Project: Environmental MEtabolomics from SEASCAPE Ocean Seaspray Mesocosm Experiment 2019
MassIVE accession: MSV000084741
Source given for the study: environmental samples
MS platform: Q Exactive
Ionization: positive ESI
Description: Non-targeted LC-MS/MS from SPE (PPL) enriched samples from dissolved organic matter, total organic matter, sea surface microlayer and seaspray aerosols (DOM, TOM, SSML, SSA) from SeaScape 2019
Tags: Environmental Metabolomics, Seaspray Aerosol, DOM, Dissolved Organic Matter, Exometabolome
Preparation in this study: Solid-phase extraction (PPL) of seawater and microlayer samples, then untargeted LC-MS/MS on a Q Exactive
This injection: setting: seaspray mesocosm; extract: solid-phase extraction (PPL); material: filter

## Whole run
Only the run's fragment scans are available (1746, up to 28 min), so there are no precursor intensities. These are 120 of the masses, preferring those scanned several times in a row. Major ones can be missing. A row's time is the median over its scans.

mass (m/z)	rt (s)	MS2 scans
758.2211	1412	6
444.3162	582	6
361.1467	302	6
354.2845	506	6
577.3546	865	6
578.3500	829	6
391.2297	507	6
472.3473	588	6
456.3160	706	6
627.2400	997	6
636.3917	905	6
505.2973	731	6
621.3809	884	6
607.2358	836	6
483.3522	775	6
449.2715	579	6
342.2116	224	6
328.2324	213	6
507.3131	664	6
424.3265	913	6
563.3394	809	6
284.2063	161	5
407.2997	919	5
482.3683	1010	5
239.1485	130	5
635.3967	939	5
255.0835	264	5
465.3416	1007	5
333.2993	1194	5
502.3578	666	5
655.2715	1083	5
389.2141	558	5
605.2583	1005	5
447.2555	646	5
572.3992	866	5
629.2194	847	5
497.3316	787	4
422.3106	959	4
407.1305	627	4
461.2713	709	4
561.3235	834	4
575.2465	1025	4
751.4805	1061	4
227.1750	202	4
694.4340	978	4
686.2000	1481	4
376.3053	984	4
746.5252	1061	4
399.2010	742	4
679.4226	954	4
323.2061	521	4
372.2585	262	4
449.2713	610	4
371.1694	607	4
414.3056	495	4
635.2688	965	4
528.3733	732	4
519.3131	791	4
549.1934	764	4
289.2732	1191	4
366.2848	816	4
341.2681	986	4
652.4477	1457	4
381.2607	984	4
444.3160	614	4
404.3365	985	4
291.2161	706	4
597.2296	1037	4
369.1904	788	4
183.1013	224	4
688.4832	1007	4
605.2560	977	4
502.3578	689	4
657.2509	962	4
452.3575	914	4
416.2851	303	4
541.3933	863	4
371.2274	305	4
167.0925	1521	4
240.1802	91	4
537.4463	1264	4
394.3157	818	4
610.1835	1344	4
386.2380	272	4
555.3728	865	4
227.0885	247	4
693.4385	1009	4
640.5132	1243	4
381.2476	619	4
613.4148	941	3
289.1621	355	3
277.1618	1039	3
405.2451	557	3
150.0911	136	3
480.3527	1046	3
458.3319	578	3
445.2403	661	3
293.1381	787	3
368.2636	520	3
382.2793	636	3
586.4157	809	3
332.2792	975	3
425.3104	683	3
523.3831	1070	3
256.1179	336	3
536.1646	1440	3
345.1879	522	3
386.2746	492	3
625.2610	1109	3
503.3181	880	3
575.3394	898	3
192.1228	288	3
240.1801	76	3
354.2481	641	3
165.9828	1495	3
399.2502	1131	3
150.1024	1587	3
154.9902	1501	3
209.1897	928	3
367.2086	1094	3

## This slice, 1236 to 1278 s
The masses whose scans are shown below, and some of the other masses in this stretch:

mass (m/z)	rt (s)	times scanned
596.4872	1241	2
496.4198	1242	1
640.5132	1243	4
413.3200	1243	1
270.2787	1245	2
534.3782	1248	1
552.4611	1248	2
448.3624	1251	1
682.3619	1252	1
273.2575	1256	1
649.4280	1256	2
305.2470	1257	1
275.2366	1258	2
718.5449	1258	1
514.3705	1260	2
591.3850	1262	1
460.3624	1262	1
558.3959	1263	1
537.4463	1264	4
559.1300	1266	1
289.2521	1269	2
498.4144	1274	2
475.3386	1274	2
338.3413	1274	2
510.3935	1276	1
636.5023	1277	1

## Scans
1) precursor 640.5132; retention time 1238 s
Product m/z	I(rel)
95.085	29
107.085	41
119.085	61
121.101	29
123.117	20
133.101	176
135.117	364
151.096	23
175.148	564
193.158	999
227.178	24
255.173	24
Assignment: Formula candidates: C37H70NO7+ 0.86. If C37H70NO7+: fragments: 193.158 C13H21O+, 175.148 C13H19+, 135.117 C10H15+, 133.101 C10H13+, 119.085 C9H11+, 107.085 C8H11+.

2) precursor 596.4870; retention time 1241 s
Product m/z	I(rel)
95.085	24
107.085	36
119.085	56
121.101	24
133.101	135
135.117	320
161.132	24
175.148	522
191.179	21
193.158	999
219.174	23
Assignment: Ion C35H66NO6+, likely [M+NH4]+ of C35H62O6; structure open. Estimated probability 0.85.
Annotated peaks: 119.085: C9H11+; 133.101: C10H13+; 135.117: C10H15+; 175.148: C13H19+; 193.158: C13H21O+

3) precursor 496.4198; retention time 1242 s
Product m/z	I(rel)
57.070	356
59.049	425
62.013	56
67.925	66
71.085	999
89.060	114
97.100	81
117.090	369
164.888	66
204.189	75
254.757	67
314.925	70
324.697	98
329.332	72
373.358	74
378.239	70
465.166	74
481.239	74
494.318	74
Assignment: Tentatively 3,6,9,12,15,18-Hexaoxadotriacontan-1-ol, CCCCCCCCCCCCCCOCCOCCOCCOCCOCCOCCO or a related isomer (C26H54O7, [M+NH4]+). This scan alone may not settle the call. Estimated probability 0.53.
Annotated peaks: 57.070: C4H9+; 59.049: C3H7O+; 71.085: C5H11+; 97.100: C7H13+; 117.090: C6H13O2+

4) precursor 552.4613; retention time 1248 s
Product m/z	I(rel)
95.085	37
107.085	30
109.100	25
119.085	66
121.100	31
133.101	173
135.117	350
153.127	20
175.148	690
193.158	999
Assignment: Ion C33H62NO5+, likely [M+NH4]+ of C33H58O5; structure open. Estimated probability 0.77.
Annotated peaks: 119.085: C9H11+; 133.101: C10H13+; 135.117: C10H15+; 175.148: C13H19+; 193.158: C13H21O+

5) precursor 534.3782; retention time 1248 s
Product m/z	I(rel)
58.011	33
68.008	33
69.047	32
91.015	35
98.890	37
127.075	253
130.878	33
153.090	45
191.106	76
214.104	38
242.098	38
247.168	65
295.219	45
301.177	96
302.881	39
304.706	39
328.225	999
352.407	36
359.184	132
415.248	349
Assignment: Ion formula probably C31H52NO6+. Another ion of the same compound would help confirm this.

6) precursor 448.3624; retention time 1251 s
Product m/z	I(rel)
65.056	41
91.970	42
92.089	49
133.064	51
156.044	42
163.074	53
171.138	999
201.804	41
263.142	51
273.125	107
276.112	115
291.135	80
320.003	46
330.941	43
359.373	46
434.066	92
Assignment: The ion is C24H50NO6+. This scan alone may not settle the call. Estimated probability 0.98.
Annotated peaks: 133.064: C9H9O+; 171.138: C10H19O2+

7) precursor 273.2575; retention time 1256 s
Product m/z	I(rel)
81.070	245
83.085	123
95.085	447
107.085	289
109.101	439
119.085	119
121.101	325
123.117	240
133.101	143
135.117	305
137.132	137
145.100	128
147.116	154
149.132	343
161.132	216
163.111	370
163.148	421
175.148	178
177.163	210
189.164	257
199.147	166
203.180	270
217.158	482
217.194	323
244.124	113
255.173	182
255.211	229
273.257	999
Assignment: The ion is C20H33+. Estimated probability 1.00.
Chance of each structure: Sclareol, C=CC(C)(O)CCC1C(C)(O)CCC2C(C)(C)CCCC21C as [M+H-2H2O]+: 0.14; Sandaracopimaradiene, C=CC1(C)C=C2CCC3C(C)(C)CCCC3(C)C2CC1 as [M+H]+: 0.06; other: 0.80
Annotated peaks: 81.070: C6H9+ loss of C14H24; 83.085: C6H11+ loss of C14H22; 95.085: C7H11+ loss of C13H22; 107.085: C8H11+ loss of C12H22; 109.101: C8H13+ loss of C12H20; 119.085: C9H11+ loss of C11H22; 121.101: C9H13+ loss of C11H20; 123.117: C9H15+ loss of C11H18; 133.101: C10H13+ loss of C10H20; 135.117: C10H15+ loss of C10H18; 137.132: C10H17+ loss of C10H16; 145.100: C11H13+ loss of C9H20; 147.116: C11H15+ loss of C9H18; 149.132: C11H17+ loss of C9H16; 161.132: C12H17+ loss of C8H16; 163.148: C12H19+ loss of C8H14; 175.148: C13H19+ loss of C7H14; 177.163: C13H21+ loss of C7H12; 189.164: C14H21+ loss of C6H12; 203.180: C15H23+ loss of C5H10; 217.194: C16H25+ loss of C4H8; 273.257: C20H33+ precursor

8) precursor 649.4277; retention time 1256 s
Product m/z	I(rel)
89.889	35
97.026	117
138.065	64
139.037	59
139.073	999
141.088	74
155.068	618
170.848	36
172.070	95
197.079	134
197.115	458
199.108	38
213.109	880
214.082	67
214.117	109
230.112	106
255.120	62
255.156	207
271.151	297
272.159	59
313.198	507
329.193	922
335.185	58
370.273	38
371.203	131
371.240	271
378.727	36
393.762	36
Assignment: Ion formula probably C35H62NaO9+. Estimated probability 0.53.
Annotated peaks: 97.026: C3H6NaO2+; 139.037: C5H8NaO3+; 139.073: C6H12NaO2+; 141.088: C6H14NaO2+; 155.068: C6H12NaO3+; 197.079: C8H14NaO4+; 197.115: C9H18NaO3+; 213.109: C9H18NaO4+; 255.120: C11H20NaO5+; 255.156: C12H24NaO4+; 271.151: C12H24NaO5+; 313.198: C15H30NaO5+; 329.193: C15H30NaO6+; 335.185: C19H27O5+; 371.203: C17H32NaO7+; 371.240: C18H36NaO6+

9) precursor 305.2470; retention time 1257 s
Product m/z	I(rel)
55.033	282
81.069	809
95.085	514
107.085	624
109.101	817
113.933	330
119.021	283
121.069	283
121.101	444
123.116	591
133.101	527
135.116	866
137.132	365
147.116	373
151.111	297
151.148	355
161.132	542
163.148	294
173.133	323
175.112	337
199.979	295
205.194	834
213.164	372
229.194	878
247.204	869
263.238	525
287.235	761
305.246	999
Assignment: The ion is C20H33O2+. Estimated probability 1.00.
Annotated peaks: 81.069: C6H9+; 95.085: C7H11+; 107.085: C8H11+ loss of C12H22O2; 109.101: C8H13+ loss of C12H20O2; 121.101: C9H13+ loss of C11H20O2; 123.116: C9H15+ loss of C11H18O2; 133.101: C10H13+ loss of C10H20O2; 135.116: C10H15+ loss of C10H18O2; 137.132: C10H17+ loss of C10H16O2; 147.116: C11H15+ loss of C9H18O2; 151.111: C10H15O+ loss of C10H18O; 151.148: C11H19+ loss of C9H14O2; 161.132: C12H17+ loss of C8H16O2; 163.148: C12H19+ loss of C8H14O2; 173.133: C13H17+ loss of C7H16O2; 175.112: C12H15O+ loss of C8H18O; 205.194: C15H25+ loss of C5H8O2; 229.194: C17H25+ loss of C3H8O2; 287.235: C20H31O+ loss of H2O; 305.246: C20H33O2+ precursor

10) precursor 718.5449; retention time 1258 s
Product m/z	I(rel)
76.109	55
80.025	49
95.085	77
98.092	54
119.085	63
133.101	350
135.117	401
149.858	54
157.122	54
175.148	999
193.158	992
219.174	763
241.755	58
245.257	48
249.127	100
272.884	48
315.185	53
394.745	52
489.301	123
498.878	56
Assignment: Formula candidates: C39H76NO10+ 0.81. If right, neutral C39H75NO10, [M+H]+. If C39H76NO10+: assigned ions: 249.127 C18H17O+, 219.174 C15H23O+, 193.158 C13H21O+, 175.148 C13H19+, 157.122 C9H17O2+, 135.117 C10H15+, 133.101 C10H13+, 119.085 C9H11+, 95.085 C7H11+.

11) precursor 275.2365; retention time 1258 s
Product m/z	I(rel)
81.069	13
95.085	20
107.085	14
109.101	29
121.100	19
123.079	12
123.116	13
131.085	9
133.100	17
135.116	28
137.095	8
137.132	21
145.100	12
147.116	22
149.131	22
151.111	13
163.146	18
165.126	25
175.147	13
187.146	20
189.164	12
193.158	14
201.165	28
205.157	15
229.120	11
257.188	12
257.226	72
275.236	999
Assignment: The ion is C19H31O+. Estimated probability 1.00.
Annotated peaks: 81.069: C6H9+ loss of C13H22O; 95.085: C7H11+ loss of C12H20O; 107.085: C8H11+ loss of C11H20O; 109.101: C8H13+ loss of C11H18O; 121.100: C9H13+ loss of C10H18O; 123.079: C8H11O+ loss of C11H20; 123.116: C9H15+ loss of C10H16O; 131.085: C10H11+ loss of C9H20O; 133.100: C10H13+ loss of C9H18O; 135.116: C10H15+ loss of C9H16O; 137.132: C10H17+ loss of C9H14O; 145.100: C11H13+ loss of C8H18O; 147.116: C11H15+ loss of C8H16O; 151.111: C10H15O+ loss of C9H16; 165.126: C11H17O+ loss of C8H14; 175.147: C13H19+ loss of C6H12O; 189.164: C14H21+ loss of C5H10O; 193.158: C13H21O+ loss of C6H10; 257.226: C19H29+ loss of H2O; 275.236: C19H31O+ precursor

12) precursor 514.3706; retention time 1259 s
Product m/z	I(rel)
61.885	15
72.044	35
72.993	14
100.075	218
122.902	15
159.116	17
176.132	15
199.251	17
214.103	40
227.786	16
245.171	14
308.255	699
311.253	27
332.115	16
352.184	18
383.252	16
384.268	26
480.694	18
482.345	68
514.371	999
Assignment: Ion C26H53NNaO7+, likely [M+Na]+ of C26H53NO7; structure open. This scan alone may not settle the call. Estimated probability 0.82.
Annotated peaks: 72.044: C3H6NO+; 100.075: C5H10NO+; 308.255: C17H35NNaO2+; 482.345: C25H49NNaO6+ loss of CH4O; 514.371: C26H53NNaO7+ precursor

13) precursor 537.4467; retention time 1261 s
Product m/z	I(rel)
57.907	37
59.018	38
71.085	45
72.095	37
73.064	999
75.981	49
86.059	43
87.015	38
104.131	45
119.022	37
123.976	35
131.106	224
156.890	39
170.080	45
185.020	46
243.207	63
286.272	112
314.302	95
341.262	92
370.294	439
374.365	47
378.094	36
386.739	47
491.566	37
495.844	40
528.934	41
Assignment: Ion formula probably C28H61N2O7+. Another ion of the same compound would help confirm this. Estimated probability 0.56.
Annotated peaks: 71.085: C5H11+; 73.064: C4H9O+; 86.059: C4H8NO+; 131.106: C7H15O2+; 170.080: C8H12NO3+; 243.207: C13H27N2O2+

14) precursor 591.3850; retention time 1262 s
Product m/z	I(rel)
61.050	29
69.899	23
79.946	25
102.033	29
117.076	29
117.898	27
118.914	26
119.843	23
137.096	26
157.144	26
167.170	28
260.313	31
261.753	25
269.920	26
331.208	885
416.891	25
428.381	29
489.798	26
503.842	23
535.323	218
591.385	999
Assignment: Ion C32H56NaO8+, likely [M+Na]+ of C32H56O8; structure open. This scan alone may not settle the call. Estimated probability 0.74.
Annotated peaks: 331.208: C15H32NaO6+; 535.323: C28H48NaO8+ loss of C4H8; 591.385: C32H56NaO8+ precursor

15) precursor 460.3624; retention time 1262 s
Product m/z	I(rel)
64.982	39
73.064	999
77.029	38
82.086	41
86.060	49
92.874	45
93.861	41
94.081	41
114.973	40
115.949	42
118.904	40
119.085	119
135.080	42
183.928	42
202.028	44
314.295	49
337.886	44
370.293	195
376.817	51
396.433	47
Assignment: Ion formula probably C25H50NO6+. Estimated probability 0.81.
Annotated peaks: 73.064: C4H9O+; 86.060: C4H8NO+; 119.085: C9H11+; 135.080: C9H11O+; 370.293: C21H40NO4+ loss of C4H10O2

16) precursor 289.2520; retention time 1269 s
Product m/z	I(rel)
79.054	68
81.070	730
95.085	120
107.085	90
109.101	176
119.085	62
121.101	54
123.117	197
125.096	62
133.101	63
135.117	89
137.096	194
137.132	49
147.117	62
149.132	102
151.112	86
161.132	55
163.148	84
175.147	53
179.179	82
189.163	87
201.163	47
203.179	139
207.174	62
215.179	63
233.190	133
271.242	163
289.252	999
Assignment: The ion is C20H33O+. Estimated probability 1.00.
Annotated peaks: 79.054: C6H7+; 81.070: C6H9+; 95.085: C7H11+ loss of C13H22O; 107.085: C8H11+ loss of C12H22O; 109.101: C8H13+ loss of C12H20O; 119.085: C9H11+ loss of C11H22O; 121.101: C9H13+ loss of C11H20O; 123.117: C9H15+ loss of C11H18O; 125.096: C8H13O+ loss of C12H20; 133.101: C10H13+ loss of C10H20O; 135.117: C10H15+ loss of C10H18O; 137.096: C9H13O+ loss of C11H20; 137.132: C10H17+ loss of C10H16O; 147.117: C11H15+ loss of C9H18O; 149.132: C11H17+ loss of C9H16O; 151.112: C10H15O+ loss of C10H18; 161.132: C12H17+ loss of C8H16O; 163.148: C12H19+ loss of C8H14O; 175.147: C13H19+ loss of C7H14O; 179.179: C13H23+ loss of C7H10O; 189.163: C14H21+ loss of C6H12O; 201.163: C15H21+ loss of C5H12O; 203.179: C15H23+ loss of C5H10O; 207.174: C14H23O+ loss of C6H10; 215.179: C16H23+ loss of C4H10O; 233.190: C16H25O+ loss of C4H8; 271.242: C20H31+ loss of H2O; 289.252: C20H33O+ precursor

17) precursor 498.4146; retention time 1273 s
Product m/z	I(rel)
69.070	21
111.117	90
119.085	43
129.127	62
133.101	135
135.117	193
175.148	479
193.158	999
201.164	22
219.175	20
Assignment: Ion formula probably C29H56NO5+. Estimated probability 0.51.
Annotated peaks: 111.117: C8H15+; 119.085: C9H11+; 129.127: C8H17O+; 133.101: C10H13+; 135.117: C10H15+; 175.148: C13H19+; 193.158: C13H21O+

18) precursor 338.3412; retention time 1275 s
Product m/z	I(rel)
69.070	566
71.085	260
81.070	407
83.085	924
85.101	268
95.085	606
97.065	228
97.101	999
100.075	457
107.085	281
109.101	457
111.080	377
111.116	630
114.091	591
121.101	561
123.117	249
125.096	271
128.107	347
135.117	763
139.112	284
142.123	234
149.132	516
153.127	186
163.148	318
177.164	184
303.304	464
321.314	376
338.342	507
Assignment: C22H43NO, seen as [M+H]+: FA 22:1 amide. Double-bond position and branching are not determined.
Annotated peaks: 69.070: C5H9+; 71.085: C5H11+; 81.070: C6H9+; 83.085: C6H11+; 85.101: C6H13+; 95.085: C7H11+; 97.065: C6H9O+; 97.101: C7H13+; 100.075: C5H10NO+; 107.085: C8H11+; 109.101: C8H13+; 111.080: C7H11O+; 111.116: C8H15+; 114.091: C6H12NO+; 121.101: C9H13+; 123.117: C9H15+; 125.096: C8H13O+; 128.107: C7H14NO+; 135.117: C10H15+; 139.112: C9H15O+ loss of C13H29N; 142.123: C8H16NO+ loss of C14H28; 149.132: C11H17+; 153.127: C10H17O+ loss of C12H27N; 163.148: C12H19+; 177.164: C13H21+; 303.304: C22H39+ loss of H2O + NH3; 321.314: C22H41O+ loss of NH3; 338.342: C22H44NO+ precursor

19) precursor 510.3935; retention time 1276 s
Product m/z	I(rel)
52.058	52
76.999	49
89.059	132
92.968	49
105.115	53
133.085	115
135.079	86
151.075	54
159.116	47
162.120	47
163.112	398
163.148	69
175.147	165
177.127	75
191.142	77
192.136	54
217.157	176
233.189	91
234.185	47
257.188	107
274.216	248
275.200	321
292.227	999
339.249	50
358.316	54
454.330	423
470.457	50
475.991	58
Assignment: Ion C33H52NO3+, likely [M+H]+ of C33H51NO3; structure open. Estimated probability 0.80.
Annotated peaks: 135.079: C9H11O+; 151.075: C9H11O2+; 159.116: C12H15+; 163.112: C11H15O+; 163.148: C12H19+; 175.147: C13H19+; 177.127: C12H17O+; 191.142: C13H19O+; 233.189: C16H25O+; 234.185: C15H24NO+; 274.216: C18H28NO+; 275.200: C18H27O2+; 292.227: C18H30NO2+; 454.330: C29H44NO3+ loss of C4H8

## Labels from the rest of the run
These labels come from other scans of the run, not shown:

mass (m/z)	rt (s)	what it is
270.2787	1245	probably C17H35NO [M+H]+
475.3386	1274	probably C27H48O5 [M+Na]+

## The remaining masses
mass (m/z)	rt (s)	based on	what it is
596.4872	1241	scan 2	probably C35H62O6 [M+NH4]+
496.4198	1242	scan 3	tentatively 3,6,9,12,15,18-Hexaoxadotriacontan-1-ol or an isomer, C26H54O7 [M+NH4]+, usually a lab contaminant
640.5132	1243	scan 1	unassigned
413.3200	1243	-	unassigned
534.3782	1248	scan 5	tentatively C31H52NO6+
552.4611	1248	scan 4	probably C33H58O5 [M+NH4]+
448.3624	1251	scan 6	probably C24H50NO6+
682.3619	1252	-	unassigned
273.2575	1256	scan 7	C20H33+
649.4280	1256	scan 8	tentatively C35H62NaO9+
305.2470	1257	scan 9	C20H33O2+
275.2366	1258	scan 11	C19H31O+
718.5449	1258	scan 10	unassigned
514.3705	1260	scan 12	probably C26H53NO7 [M+Na]+
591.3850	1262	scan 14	probably C32H56O8 [M+Na]+
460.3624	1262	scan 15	tentatively C25H50NO6+
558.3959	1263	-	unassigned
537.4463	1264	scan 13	tentatively C28H61N2O7+
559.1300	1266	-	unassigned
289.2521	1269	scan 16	C20H33O+
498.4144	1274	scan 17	tentatively C29H56NO5+
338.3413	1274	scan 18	putatively FA 22:1 amide, C22H43NO [M+H]+, usually a lab contaminant
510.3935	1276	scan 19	probably C33H51NO3 [M+H]+
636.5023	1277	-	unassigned